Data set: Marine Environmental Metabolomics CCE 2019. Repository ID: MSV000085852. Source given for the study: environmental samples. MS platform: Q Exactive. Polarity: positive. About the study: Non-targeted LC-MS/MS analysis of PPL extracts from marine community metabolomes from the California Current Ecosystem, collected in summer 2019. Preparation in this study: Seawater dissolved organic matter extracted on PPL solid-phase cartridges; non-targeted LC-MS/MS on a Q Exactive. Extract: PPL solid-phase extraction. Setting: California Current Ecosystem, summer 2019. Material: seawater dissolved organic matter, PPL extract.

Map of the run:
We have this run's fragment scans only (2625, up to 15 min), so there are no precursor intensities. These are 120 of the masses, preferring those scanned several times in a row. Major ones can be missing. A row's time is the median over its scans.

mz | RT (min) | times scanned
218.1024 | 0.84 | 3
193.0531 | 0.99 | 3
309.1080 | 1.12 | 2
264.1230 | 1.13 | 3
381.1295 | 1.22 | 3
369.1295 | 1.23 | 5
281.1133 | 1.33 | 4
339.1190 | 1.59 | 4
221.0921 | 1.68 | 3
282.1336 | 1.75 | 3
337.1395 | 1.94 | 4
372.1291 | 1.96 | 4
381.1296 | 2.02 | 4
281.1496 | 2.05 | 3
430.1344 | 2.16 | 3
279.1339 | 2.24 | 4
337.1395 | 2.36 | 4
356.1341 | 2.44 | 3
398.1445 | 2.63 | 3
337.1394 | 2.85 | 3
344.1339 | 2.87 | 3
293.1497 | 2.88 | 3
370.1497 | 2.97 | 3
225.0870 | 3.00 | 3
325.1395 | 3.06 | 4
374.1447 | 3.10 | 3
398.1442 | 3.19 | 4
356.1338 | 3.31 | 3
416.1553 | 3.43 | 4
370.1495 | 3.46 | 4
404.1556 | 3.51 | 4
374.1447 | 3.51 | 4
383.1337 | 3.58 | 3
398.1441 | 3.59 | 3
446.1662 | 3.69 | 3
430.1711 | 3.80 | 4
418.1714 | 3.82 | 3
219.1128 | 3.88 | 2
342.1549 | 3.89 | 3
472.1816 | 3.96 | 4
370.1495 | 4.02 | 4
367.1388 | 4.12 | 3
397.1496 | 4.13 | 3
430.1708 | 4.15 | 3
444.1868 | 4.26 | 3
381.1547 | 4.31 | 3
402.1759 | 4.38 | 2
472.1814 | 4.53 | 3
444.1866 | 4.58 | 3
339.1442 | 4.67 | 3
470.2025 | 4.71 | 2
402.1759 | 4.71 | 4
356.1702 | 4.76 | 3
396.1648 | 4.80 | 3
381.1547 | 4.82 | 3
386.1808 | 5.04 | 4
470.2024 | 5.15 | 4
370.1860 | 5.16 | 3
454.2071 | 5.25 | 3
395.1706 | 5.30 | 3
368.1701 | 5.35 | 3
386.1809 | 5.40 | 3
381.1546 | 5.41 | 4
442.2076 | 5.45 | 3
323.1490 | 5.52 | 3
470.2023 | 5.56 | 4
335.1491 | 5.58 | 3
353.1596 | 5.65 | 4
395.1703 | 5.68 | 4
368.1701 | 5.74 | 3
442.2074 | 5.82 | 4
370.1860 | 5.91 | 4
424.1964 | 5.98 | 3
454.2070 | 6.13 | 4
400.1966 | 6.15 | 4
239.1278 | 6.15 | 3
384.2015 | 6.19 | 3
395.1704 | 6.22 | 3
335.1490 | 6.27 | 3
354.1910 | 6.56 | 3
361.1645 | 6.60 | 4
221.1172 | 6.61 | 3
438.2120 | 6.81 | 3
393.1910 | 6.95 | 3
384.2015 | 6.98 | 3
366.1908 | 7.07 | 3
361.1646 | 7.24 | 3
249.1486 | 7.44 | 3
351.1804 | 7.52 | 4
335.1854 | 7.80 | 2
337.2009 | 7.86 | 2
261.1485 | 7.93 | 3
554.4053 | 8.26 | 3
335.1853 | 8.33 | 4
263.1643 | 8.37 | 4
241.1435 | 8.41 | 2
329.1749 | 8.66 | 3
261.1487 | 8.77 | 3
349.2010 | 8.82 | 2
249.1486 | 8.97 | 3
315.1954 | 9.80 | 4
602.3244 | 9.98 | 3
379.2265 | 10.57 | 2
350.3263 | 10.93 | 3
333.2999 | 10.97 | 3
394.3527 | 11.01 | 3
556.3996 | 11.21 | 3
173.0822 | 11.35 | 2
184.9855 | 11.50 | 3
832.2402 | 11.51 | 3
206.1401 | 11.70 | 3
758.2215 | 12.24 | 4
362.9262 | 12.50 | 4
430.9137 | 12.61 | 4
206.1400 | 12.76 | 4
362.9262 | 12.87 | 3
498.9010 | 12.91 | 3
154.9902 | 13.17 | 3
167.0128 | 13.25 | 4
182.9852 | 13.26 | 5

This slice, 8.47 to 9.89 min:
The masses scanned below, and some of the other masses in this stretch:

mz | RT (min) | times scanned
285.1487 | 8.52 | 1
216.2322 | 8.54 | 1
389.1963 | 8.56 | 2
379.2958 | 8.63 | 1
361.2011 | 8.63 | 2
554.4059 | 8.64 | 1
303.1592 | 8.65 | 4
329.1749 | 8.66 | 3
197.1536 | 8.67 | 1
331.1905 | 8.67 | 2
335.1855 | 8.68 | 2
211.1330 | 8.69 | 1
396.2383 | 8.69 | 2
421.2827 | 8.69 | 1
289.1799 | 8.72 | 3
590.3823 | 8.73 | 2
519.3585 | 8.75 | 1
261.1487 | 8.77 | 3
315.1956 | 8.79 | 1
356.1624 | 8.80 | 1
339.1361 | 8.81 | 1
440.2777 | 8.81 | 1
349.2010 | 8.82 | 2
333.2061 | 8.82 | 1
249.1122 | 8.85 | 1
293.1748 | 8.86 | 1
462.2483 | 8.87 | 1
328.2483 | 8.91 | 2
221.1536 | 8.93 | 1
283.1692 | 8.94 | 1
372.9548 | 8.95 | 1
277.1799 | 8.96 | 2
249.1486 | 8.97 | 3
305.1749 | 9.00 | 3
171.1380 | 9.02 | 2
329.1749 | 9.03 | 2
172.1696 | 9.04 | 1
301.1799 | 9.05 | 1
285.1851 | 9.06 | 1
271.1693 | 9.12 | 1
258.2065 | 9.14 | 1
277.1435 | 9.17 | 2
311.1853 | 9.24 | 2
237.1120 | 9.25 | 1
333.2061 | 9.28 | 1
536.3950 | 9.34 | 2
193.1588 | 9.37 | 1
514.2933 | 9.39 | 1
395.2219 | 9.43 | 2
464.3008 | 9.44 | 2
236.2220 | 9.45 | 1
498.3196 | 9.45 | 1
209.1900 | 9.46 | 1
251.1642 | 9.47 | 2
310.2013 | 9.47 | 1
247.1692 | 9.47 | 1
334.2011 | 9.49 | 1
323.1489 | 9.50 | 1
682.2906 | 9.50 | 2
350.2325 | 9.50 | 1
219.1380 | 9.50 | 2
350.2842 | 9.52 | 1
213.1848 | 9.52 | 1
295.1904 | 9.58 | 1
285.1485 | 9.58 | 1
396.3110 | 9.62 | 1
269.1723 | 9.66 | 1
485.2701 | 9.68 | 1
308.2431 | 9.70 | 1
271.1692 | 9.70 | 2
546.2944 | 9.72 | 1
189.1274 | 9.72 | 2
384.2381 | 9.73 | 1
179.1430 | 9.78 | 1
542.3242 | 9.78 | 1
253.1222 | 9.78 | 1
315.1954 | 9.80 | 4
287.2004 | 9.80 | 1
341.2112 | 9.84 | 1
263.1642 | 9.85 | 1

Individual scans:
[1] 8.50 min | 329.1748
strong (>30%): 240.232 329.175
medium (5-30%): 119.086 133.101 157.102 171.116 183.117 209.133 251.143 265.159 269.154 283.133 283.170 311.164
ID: Losses from the precursor: H2O to 311.164, CH2O2 to 283.170, C2H4O2 to 269.154, CH2O2 + H2O to 265.159. Small ions: 119.086 C9H11+. No confident formula. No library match.

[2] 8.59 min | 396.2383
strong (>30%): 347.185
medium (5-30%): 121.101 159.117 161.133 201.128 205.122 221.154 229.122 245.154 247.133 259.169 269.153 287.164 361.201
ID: Likely formula C21H30O6 ([M+NH4]+, ion C21H34NO6+). Confidence 0.99.
Peaks: 361.201 C21H29O5+ (loss of H2O + NH3) | 347.185 C20H27O5+ | 287.164 C18H23O3+ | 269.153 C18H21O2+ | 259.169 C17H23O2+ | 247.133 C15H19O3+ | 245.154 C16H21O2+ | 221.154 C14H21O2+ | 205.122 C13H17O2+ | 201.128 C14H17O+ | 161.133 C12H17+ | 159.117 C12H15+ | 121.101 C9H13+

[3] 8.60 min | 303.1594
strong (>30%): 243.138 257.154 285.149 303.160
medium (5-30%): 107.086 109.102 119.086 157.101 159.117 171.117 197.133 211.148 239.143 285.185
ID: Composition C18H23O4+; not identified further. Confidence 1.00.
Peaks: 303.160 precursor | 285.149 C18H21O3+ (loss of H2O) | 257.154 C17H21O2+ (loss of CH2O2) | 243.138 C16H19O2+ (loss of C2H4O2) | 239.143 C17H19O+ (loss of CH2O2 + H2O) | 211.148 C16H19+ (loss of C2H4O4) | 197.133 C15H17+ | 171.117 C13H15+ | 159.117 C12H15+ | 119.086 C9H11+ | 109.102 C8H13+ | 107.086 C8H11+

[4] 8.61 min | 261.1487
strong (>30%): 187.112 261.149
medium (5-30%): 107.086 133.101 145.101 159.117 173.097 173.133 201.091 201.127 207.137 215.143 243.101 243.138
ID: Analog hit: Eremofortin B | C=C(C)C1CC2(C)C(=CC1=O)C1OC1C(O)C2C | [M+H]+ | delta +12.0000 | +C. So [M+H]+ of C16H20O3. The link is tentative.
Peaks: 261.149 precursor | 243.138 C16H19O2+ (loss of H2O) | 215.143 C15H19O+ (loss of CH2O2) | 201.127 C14H17O+ (loss of C2H4O2) | 201.091 C13H13O2+ (loss of C3H8O) | 187.112 C13H15O+ (loss of C3H6O2) | 173.133 C13H17+ (loss of C3H4O3) | 173.097 C12H13O+ (loss of C4H8O2) | 159.117 C12H15+ | 107.086 C8H11+

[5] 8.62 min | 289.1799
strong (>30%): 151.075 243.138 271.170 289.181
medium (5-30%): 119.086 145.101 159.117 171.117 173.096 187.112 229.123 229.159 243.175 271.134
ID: Composition C18H25O3+; not identified further. Confidence 1.00.
Peaks: 289.181 precursor | 271.170 C18H23O2+ (loss of H2O) | 243.175 C17H23O+ (loss of CH2O2) | 243.138 C16H19O2+ (loss of C2H6O) | 229.159 C16H21O+ (loss of C2H4O2) | 229.123 C15H17O2+ (loss of C3H8O) | 187.112 C13H15O+ | 173.096 C12H13O+ | 171.117 C13H15+ | 159.117 C12H15+ | 151.075 C9H11O2+ | 119.086 C9H11+

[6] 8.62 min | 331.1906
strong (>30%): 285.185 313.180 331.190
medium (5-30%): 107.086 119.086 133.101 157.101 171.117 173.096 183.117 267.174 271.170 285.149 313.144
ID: Composition C20H27O4+; not identified further. Confidence 1.00.
Peaks: 331.190 precursor | 313.180 C20H25O3+ (loss of H2O) | 285.185 C19H25O2+ (loss of CH2O2) | 285.149 C18H21O3+ (loss of C2H6O) | 271.170 C18H23O2+ (loss of C2H4O2) | 267.174 C19H23O+ (loss of CH2O2 + H2O) | 183.117 C14H15+ | 173.096 C12H13O+ | 171.117 C13H15+ | 119.086 C9H11+ | 107.086 C8H11+

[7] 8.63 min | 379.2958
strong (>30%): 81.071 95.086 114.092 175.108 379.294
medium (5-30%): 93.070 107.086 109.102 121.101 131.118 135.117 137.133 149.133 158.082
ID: Likely formula C22H38N2O3 ([M+H]+, ion C22H39N2O3+). Confidence 0.88.
Peaks: 379.294 precursor | 175.108 C7H15N2O3+ | 158.082 C7H12NO3+ | 149.133 C11H17+ | 137.133 C10H17+ | 135.117 C10H15+ | 131.118 C6H15N2O+ | 121.101 C9H13+ | 114.092 C6H12NO+ | 109.102 C8H13+ | 107.086 C8H11+ | 95.086 C7H11+ | 93.070 C7H9+ | 81.071 C6H9+

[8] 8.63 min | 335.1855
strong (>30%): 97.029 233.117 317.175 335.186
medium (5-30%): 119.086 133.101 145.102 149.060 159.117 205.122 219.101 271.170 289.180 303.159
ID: Composition C19H27O5+; not identified further. Confidence 1.00.
Peaks: 335.186 precursor | 317.175 C19H25O4+ (loss of H2O) | 303.159 C18H23O4+ (loss of CH4O) | 289.180 C18H25O3+ (loss of CH2O2) | 271.170 C18H23O2+ (loss of CH2O2 + H2O) | 233.117 C14H17O3+ | 219.101 C13H15O3+ | 205.122 C13H17O2+ | 159.117 C12H15+ | 149.060 C9H9O2+ | 119.086 C9H11+ | 97.029 C5H5O2+

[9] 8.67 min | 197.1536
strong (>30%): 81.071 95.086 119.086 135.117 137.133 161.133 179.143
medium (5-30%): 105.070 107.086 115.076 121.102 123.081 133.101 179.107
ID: Composition C12H21O2+; not identified further. Confidence 1.00.
Peaks: 179.143 C12H19O+ (loss of H2O) | 161.133 C12H17+ (loss of 2 H2O) | 137.133 C10H17+ (loss of C2H4O2) | 135.117 C10H15+ (loss of C2H6O2) | 123.081 C8H11O+ (loss of C4H10O) | 121.102 C9H13+ (loss of C3H8O2) | 119.086 C9H11+ | 115.076 C6H11O2+ (loss of C6H10) | 107.086 C8H11+ (loss of C4H10O2) | 105.070 C8H9+ | 95.086 C7H11+ | 81.071 C6H9+

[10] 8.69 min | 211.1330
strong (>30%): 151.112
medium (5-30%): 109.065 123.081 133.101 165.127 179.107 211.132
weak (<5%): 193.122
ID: Likely formula C12H18O3 ([M+H]+, ion C12H19O3+). Confidence 0.92.
Peaks: 211.132 precursor | 193.122 C12H17O2+ (loss of H2O) | 179.107 C11H15O2+ (loss of CH4O) | 165.127 C11H17O+ (loss of CH2O2) | 151.112 C10H15O+ (loss of C2H4O2) | 123.081 C8H11O+ (loss of C4H8O2) | 109.065 C7H9O+
Possible structures for C12H18O3 [M+H]+ (probability): Jasmonic acid, CCC=CCC1C(=O)CCC1CC(=O)O (0.21) | CCCc1oc(CCC(=O)O)c(C)c1C (in silico) (0.09) | not listed (0.70)

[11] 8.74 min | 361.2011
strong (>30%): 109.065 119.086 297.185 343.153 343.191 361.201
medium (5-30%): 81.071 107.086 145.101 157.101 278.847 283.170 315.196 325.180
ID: Elutes with scan 2, and together they fit one molecule, C21H30O6, as [M+NH4]+ there and [M+H-H2O]+ here. So this ion is probably C21H29O5+.
Peaks: 361.201 precursor | 343.191 C21H27O4+ (loss of H2O) | 325.180 C21H25O3+ (loss of 2 H2O) | 315.196 C20H27O3+ (loss of CH2O2) | 297.185 C20H25O2+ (loss of CH2O2 + H2O) | 283.170 C19H23O2+ (loss of C2H6O3) | 119.086 C9H11+ | 109.065 C7H9O+ | 107.086 C8H11+ | 81.071 C6H9+

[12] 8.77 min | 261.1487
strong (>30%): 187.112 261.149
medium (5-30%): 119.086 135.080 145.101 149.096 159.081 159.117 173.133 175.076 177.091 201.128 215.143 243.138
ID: Composition C16H21O3+; not identified further. Confidence 1.00.
Peaks: 261.149 precursor | 243.138 C16H19O2+ (loss of H2O) | 215.143 C15H19O+ (loss of CH2O2) | 201.128 C14H17O+ (loss of C2H4O2) | 187.112 C13H15O+ (loss of C3H6O2) | 177.091 C11H13O2+ (loss of C5H8O) | 175.076 C11H11O2+ (loss of C5H10O) | 173.133 C13H17+ (loss of C3H4O3) | 159.117 C12H15+ | 159.081 C11H11O+ | 149.096 C10H13O+ | 135.080 C9H11O+ | 119.086 C9H11+

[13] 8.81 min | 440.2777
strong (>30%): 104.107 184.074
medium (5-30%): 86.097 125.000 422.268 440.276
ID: Lipid: LPC 12:0 (C20H42NO7P, [M+H]+). The spectrum gives chain length, not branching or attachment site.
Peaks: 440.276 precursor | 422.268 C20H41NO6P+ (loss of H2O) | 184.074 C5H15NO4P+ | 125.000 C2H6O4P+ | 104.107 C5H14NO+ | 86.097 C5H12N+

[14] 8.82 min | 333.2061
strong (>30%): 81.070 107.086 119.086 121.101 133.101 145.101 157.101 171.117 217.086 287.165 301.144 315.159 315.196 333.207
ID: Composition C20H29O4+; not identified further. Confidence 0.99.
Peaks: 333.207 precursor | 315.196 C20H27O3+ (loss of H2O) | 287.165 C18H23O3+ (loss of C2H6O) | 217.086 C13H13O3+ | 171.117 C13H15+ | 121.101 C9H13+ | 119.086 C9H11+ | 107.086 C8H11+ | 81.070 C6H9+

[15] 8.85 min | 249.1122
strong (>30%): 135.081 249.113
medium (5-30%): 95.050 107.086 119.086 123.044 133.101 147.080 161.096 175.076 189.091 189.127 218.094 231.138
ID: Composition C14H17O4+; not identified further. Confidence 0.99.
Peaks: 249.113 precursor | 218.094 C13H14O3+• | 189.091 C12H13O2+ (loss of C2H4O2) | 175.076 C11H11O2+ (loss of C3H6O2) | 161.096 C11H13O+ (loss of C3H4O3) | 147.080 C10H11O+ | 135.081 C9H11O+ | 123.044 C7H7O2+ | 119.086 C9H11+ | 107.086 C8H11+ | 95.050 C6H7O+

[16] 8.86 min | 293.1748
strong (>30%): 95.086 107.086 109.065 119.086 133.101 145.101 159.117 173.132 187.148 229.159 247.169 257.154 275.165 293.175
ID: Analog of parthenolide (C=C1C(=O)OC2C1CCC(C)=CCCC1(C)OC21); mass difference +44.0262, +C2H4O. Ion C17H25O4+, neutral C17H24O4. The scaffold is a hypothesis.
Peaks: 293.175 precursor | 275.165 C17H23O3+ (loss of H2O) | 257.154 C17H21O2+ (loss of 2 H2O) | 247.169 C16H23O2+ (loss of CH2O2) | 229.159 C16H21O+ (loss of CH2O2 + H2O) | 187.148 C14H19+ | 159.117 C12H15+ | 119.086 C9H11+ | 109.065 C7H9O+ | 107.086 C8H11+ | 95.086 C7H11+

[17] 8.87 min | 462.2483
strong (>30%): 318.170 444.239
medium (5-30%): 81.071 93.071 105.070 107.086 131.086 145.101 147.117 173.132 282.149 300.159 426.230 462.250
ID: Likely formula C25H35NO7 ([M+H]+, ion C25H36NO7+). Confidence 0.71.
Peaks: 462.250 precursor | 444.239 C25H34NO6+ (loss of H2O) | 318.170 C18H24NO4+ | 300.159 C18H22NO3+ | 282.149 C18H20NO2+ | 173.132 C13H17+ | 147.117 C11H15+ | 131.086 C10H11+ | 107.086 C8H11+ | 105.070 C8H9+ | 93.071 C7H9+ | 81.071 C6H9+

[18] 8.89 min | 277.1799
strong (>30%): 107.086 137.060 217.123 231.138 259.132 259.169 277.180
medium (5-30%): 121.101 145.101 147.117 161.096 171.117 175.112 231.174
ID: Composition C17H25O3+; not identified further. Confidence 0.99.
Peaks: 277.180 precursor | 259.169 C17H23O2+ (loss of H2O) | 231.174 C16H23O+ (loss of CH2O2) | 231.138 C15H19O2+ (loss of C2H6O) | 217.123 C14H17O2+ (loss of C3H8O) | 175.112 C12H15O+ | 171.117 C13H15+ | 161.096 C11H13O+ | 147.117 C11H15+ | 137.060 C8H9O2+ | 121.101 C9H13+ | 107.086 C8H11+

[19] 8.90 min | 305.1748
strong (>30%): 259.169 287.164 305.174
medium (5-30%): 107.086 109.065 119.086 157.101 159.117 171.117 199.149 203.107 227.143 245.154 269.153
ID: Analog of parthenolide (C=C1C(=O)OC2C1CCC(C)=CCCC1(C)OC21); mass difference +56.0262, +C3H4O. Ion C18H25O4+, neutral C18H24O4. The link is tentative.
Peaks: 305.174 precursor | 287.164 C18H23O3+ (loss of H2O) | 269.153 C18H21O2+ (loss of 2 H2O) | 259.169 C17H23O2+ (loss of CH2O2) | 245.154 C16H21O2+ (loss of C2H4O2) | 227.143 C16H19O+ (loss of C2H6O3) | 203.107 C13H15O2+ | 171.117 C13H15+ | 159.117 C12H15+ | 119.086 C9H11+ | 109.065 C7H9O+ | 107.086 C8H11+

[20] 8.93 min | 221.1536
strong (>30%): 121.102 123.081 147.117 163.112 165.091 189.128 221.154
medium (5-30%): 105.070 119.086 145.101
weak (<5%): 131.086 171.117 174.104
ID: Composition C14H21O2+; not identified further. Confidence 1.00.
Peaks: 221.154 precursor | 189.128 C13H17O+ (loss of CH4O) | 171.117 C13H15+ | 165.091 C10H13O2+ (loss of C4H8) | 163.112 C11H15O+ (loss of C3H6O) | 147.117 C11H15+ (loss of C3H6O2) | 131.086 C10H11+ (loss of C4H10O2) | 123.081 C8H11O+ (loss of C6H10O) | 121.102 C9H13+ | 119.086 C9H11+ | 105.070 C8H9+

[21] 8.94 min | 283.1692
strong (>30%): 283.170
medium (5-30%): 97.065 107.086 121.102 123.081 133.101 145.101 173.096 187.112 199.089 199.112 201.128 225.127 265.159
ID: Composition C19H23O2+; not identified further. Confidence 1.00.
Peaks: 283.170 precursor | 265.159 C19H21O+ (loss of H2O) | 225.127 C16H17O+ (loss of C3H6O) | 201.128 C14H17O+ (loss of C5H6O) | 199.112 C14H15O+ (loss of C5H8O) | 187.112 C13H15O+ (loss of C6H8O) | 173.096 C12H13O+ | 123.081 C8H11O+ | 121.102 C9H13+ | 107.086 C8H11+ | 97.065 C6H9O+

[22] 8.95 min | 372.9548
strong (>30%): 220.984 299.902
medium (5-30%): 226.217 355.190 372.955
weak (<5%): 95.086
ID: Likely formula C13H14Br2N2O ([M+H]+, ion C13H15Br2N2O+). Confidence 0.98. Class: Indoles and derivatives.
Peaks: 372.955 precursor | 299.902 C10H8Br2N+ (loss of C3H7NO) | 220.984 C10H8BrN+• | 95.086 C7H11+

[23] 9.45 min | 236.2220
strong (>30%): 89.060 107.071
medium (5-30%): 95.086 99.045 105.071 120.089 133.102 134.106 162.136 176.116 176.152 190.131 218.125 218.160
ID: Likely formula C12H26O3 ([M+NH4]+, ion C12H30NO3+). Confidence 0.89. Class: Organooxygen compounds.
Peaks: 107.071 C4H11O3+ | 95.086 C7H11+
Possible structures for C12H26O3 [M+NH4]+ (probability): 2-(2-octoxyethoxy)ethanol, CCCCCCCCOCCOCCO (0.42) | 1-methoxy-3-octoxypropan-2-ol, CCCCCCCCOCC(O)COC (0.04) | not listed (0.54)

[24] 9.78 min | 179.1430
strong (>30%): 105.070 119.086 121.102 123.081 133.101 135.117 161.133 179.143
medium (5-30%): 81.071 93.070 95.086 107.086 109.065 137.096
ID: Composition C12H19O+; not identified further. Confidence 1.00.
Peaks: 179.143 precursor | 161.133 C12H17+ (loss of H2O) | 137.096 C9H13O+ (loss of C3H6) | 135.117 C10H15+ (loss of C2H4O) | 123.081 C8H11O+ (loss of C4H8) | 121.102 C9H13+ (loss of C3H6O) | 119.086 C9H11+ (loss of C3H8O) | 109.065 C7H9O+ (loss of C5H10) | 107.086 C8H11+ (loss of C4H8O) | 105.070 C8H9+ (loss of C4H10O) | 95.086 C7H11+ (loss of C5H8O) | 93.070 C7H9+ (loss of C5H10O) | 81.071 C6H9+ (loss of C6H10O)

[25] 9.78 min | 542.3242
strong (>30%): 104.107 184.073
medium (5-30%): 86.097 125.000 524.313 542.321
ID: Level 3: LPC 20:5 | C28H48NO7P | [M+H]+.
Peaks: 542.321 precursor | 524.313 C28H47NO6P+ (loss of H2O) | 184.073 C5H15NO4P+ | 125.000 C2H6O4P+ | 104.107 C5H14NO+ | 86.097 C5H12N+

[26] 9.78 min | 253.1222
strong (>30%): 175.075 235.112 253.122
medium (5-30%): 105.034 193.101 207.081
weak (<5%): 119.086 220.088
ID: Composition C17H17O2+; not identified further. Confidence 1.00.
Peaks: 253.122 precursor | 235.112 C17H15O+ (loss of H2O) | 207.081 C15H11O+ (loss of C2H6O) | 193.101 C15H13+ (loss of C2H4O2) | 175.075 C11H11O2+ (loss of C6H6) | 119.086 C9H11+ | 105.034 C7H5O+

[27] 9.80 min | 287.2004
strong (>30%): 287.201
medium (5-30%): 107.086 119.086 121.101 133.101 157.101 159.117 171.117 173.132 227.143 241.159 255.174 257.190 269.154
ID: Composition C19H27O2+; not identified further. Confidence 1.00.
Peaks: 287.201 precursor | 257.190 C18H25O+ (loss of CH2O) | 255.174 C18H23O+ (loss of CH4O) | 241.159 C17H21O+ (loss of C2H6O) | 227.143 C16H19O+ (loss of C3H8O) | 173.132 C13H17+ | 171.117 C13H15+ | 159.117 C12H15+ | 121.101 C9H13+ | 119.086 C9H11+ | 107.086 C8H11+

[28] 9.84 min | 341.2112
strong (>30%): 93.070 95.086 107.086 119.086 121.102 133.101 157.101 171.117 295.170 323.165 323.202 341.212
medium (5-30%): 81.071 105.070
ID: Composition C22H29O3+; not identified further. Confidence 1.00.
Peaks: 341.212 precursor | 323.202 C22H27O2+ (loss of H2O) | 295.170 C20H23O2+ (loss of C2H6O) | 171.117 C13H15+ | 121.102 C9H13+ | 119.086 C9H11+ | 107.086 C8H11+ | 105.070 C8H9+ | 95.086 C7H11+ | 93.070 C7H9+ | 81.071 C6H9+

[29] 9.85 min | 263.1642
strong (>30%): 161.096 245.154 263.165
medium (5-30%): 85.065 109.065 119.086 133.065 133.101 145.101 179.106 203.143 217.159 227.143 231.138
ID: Composition C16H23O3+; not identified further. Confidence 1.00.
Peaks: 263.165 precursor | 245.154 C16H21O2+ (loss of H2O) | 231.138 C15H19O2+ (loss of CH4O) | 227.143 C16H19O+ (loss of 2 H2O) | 217.159 C15H21O+ (loss of CH2O2) | 203.143 C14H19O+ (loss of C2H4O2) | 179.106 C11H15O2+ (loss of C5H8O) | 161.096 C11H13O+ | 133.065 C9H9O+ | 119.086 C9H11+ | 109.065 C7H9O+ | 85.065 C5H9O+

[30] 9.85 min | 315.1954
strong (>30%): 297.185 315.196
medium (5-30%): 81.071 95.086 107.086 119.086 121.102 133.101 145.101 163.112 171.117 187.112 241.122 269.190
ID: Composition C20H27O3+; not identified further. Confidence 1.00.
Peaks: 315.196 precursor | 297.185 C20H25O2+ (loss of H2O) | 269.190 C19H25O+ (loss of CH2O2) | 241.122 C16H17O2+ (loss of C4H10O) | 187.112 C13H15O+ | 171.117 C13H15+ | 163.112 C11H15O+ | 121.102 C9H13+ | 119.086 C9H11+ | 107.086 C8H11+ | 95.086 C7H11+ | 81.071 C6H9+

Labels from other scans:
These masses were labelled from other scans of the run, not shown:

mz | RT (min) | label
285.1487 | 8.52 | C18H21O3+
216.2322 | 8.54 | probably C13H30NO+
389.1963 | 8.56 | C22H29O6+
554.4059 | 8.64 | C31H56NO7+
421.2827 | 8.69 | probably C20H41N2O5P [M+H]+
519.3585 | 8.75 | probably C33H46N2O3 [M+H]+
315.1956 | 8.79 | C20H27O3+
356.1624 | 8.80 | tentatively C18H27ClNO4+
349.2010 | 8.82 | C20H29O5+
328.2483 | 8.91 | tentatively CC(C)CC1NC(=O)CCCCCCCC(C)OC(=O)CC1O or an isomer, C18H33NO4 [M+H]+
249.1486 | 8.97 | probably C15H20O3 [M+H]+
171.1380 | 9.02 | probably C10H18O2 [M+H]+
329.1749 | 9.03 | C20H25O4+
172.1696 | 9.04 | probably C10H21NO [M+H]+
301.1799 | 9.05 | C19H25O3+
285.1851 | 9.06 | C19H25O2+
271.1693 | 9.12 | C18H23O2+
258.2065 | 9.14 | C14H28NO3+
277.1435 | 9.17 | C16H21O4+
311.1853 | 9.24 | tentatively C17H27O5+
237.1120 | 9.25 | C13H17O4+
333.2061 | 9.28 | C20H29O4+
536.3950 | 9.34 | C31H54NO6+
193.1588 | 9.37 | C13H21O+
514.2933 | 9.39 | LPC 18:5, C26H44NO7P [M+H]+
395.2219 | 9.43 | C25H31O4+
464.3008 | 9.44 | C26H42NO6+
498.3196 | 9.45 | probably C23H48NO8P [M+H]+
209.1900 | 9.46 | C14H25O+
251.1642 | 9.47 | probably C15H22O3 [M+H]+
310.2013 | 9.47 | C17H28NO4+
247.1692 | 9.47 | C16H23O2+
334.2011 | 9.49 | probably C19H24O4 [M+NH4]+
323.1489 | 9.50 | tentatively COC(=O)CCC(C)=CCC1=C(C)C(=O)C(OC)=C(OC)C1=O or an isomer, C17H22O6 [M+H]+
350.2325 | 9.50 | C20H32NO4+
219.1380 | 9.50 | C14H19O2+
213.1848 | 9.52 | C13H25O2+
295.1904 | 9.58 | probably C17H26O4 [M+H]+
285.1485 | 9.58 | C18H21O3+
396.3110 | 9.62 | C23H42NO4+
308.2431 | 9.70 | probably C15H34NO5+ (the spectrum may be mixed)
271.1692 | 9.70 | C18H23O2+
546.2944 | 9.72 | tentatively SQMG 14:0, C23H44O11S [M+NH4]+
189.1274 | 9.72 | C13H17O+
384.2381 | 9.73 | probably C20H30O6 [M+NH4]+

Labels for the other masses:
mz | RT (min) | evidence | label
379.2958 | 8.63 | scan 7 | probably C22H38N2O3 [M+H]+
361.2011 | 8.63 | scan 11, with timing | probably [M+H-H2O]+ of the molecule that gives 396.2383 (C21H30O6)
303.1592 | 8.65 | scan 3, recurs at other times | C18H23O4+ (perhaps background, or a peak's tail)
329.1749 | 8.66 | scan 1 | not assigned
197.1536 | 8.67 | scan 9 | C12H21O2+
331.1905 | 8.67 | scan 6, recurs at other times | C20H27O4+ (perhaps background, or a peak's tail)
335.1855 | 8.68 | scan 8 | C19H27O5+
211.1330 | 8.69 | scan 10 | probably C12H18O3 [M+H]+
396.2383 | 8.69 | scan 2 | probably C21H30O6 [M+NH4]+
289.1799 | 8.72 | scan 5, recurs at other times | C18H25O3+ (perhaps background, or a peak's tail)
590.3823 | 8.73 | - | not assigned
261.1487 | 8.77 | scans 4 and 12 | probably C16H20O3 [M+H]+
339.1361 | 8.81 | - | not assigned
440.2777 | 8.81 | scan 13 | LPC 12:0, C20H42NO7P [M+H]+
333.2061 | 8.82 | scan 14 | C20H29O4+
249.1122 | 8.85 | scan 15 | C14H17O4+
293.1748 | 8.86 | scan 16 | C17H25O4+
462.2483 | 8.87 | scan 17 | probably C25H35NO7 [M+H]+
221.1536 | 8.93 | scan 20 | C14H21O2+
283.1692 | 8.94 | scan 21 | C19H23O2+
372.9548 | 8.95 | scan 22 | probably C13H14Br2N2O [M+H]+
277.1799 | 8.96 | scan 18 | C17H25O3+
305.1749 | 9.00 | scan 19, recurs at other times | C18H25O4+ (perhaps background, or a peak's tail)
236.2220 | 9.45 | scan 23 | probably C12H26O3 [M+NH4]+
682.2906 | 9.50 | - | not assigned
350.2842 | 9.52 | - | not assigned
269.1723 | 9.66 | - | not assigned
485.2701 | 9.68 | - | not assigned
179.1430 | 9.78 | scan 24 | C12H19O+
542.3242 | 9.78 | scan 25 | LPC 20:5, C28H48NO7P [M+H]+
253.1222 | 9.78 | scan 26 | C17H17O2+
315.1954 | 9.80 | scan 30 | C20H27O3+
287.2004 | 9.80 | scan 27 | C19H27O2+
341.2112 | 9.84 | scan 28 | C22H29O3+
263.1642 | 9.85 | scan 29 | C16H23O3+

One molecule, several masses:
- At 8.69 min, 2 masses probably come from one molecule, C21H30O6: 396.2383 [M+NH4]+ and 361.2011 [M+H-H2O]+.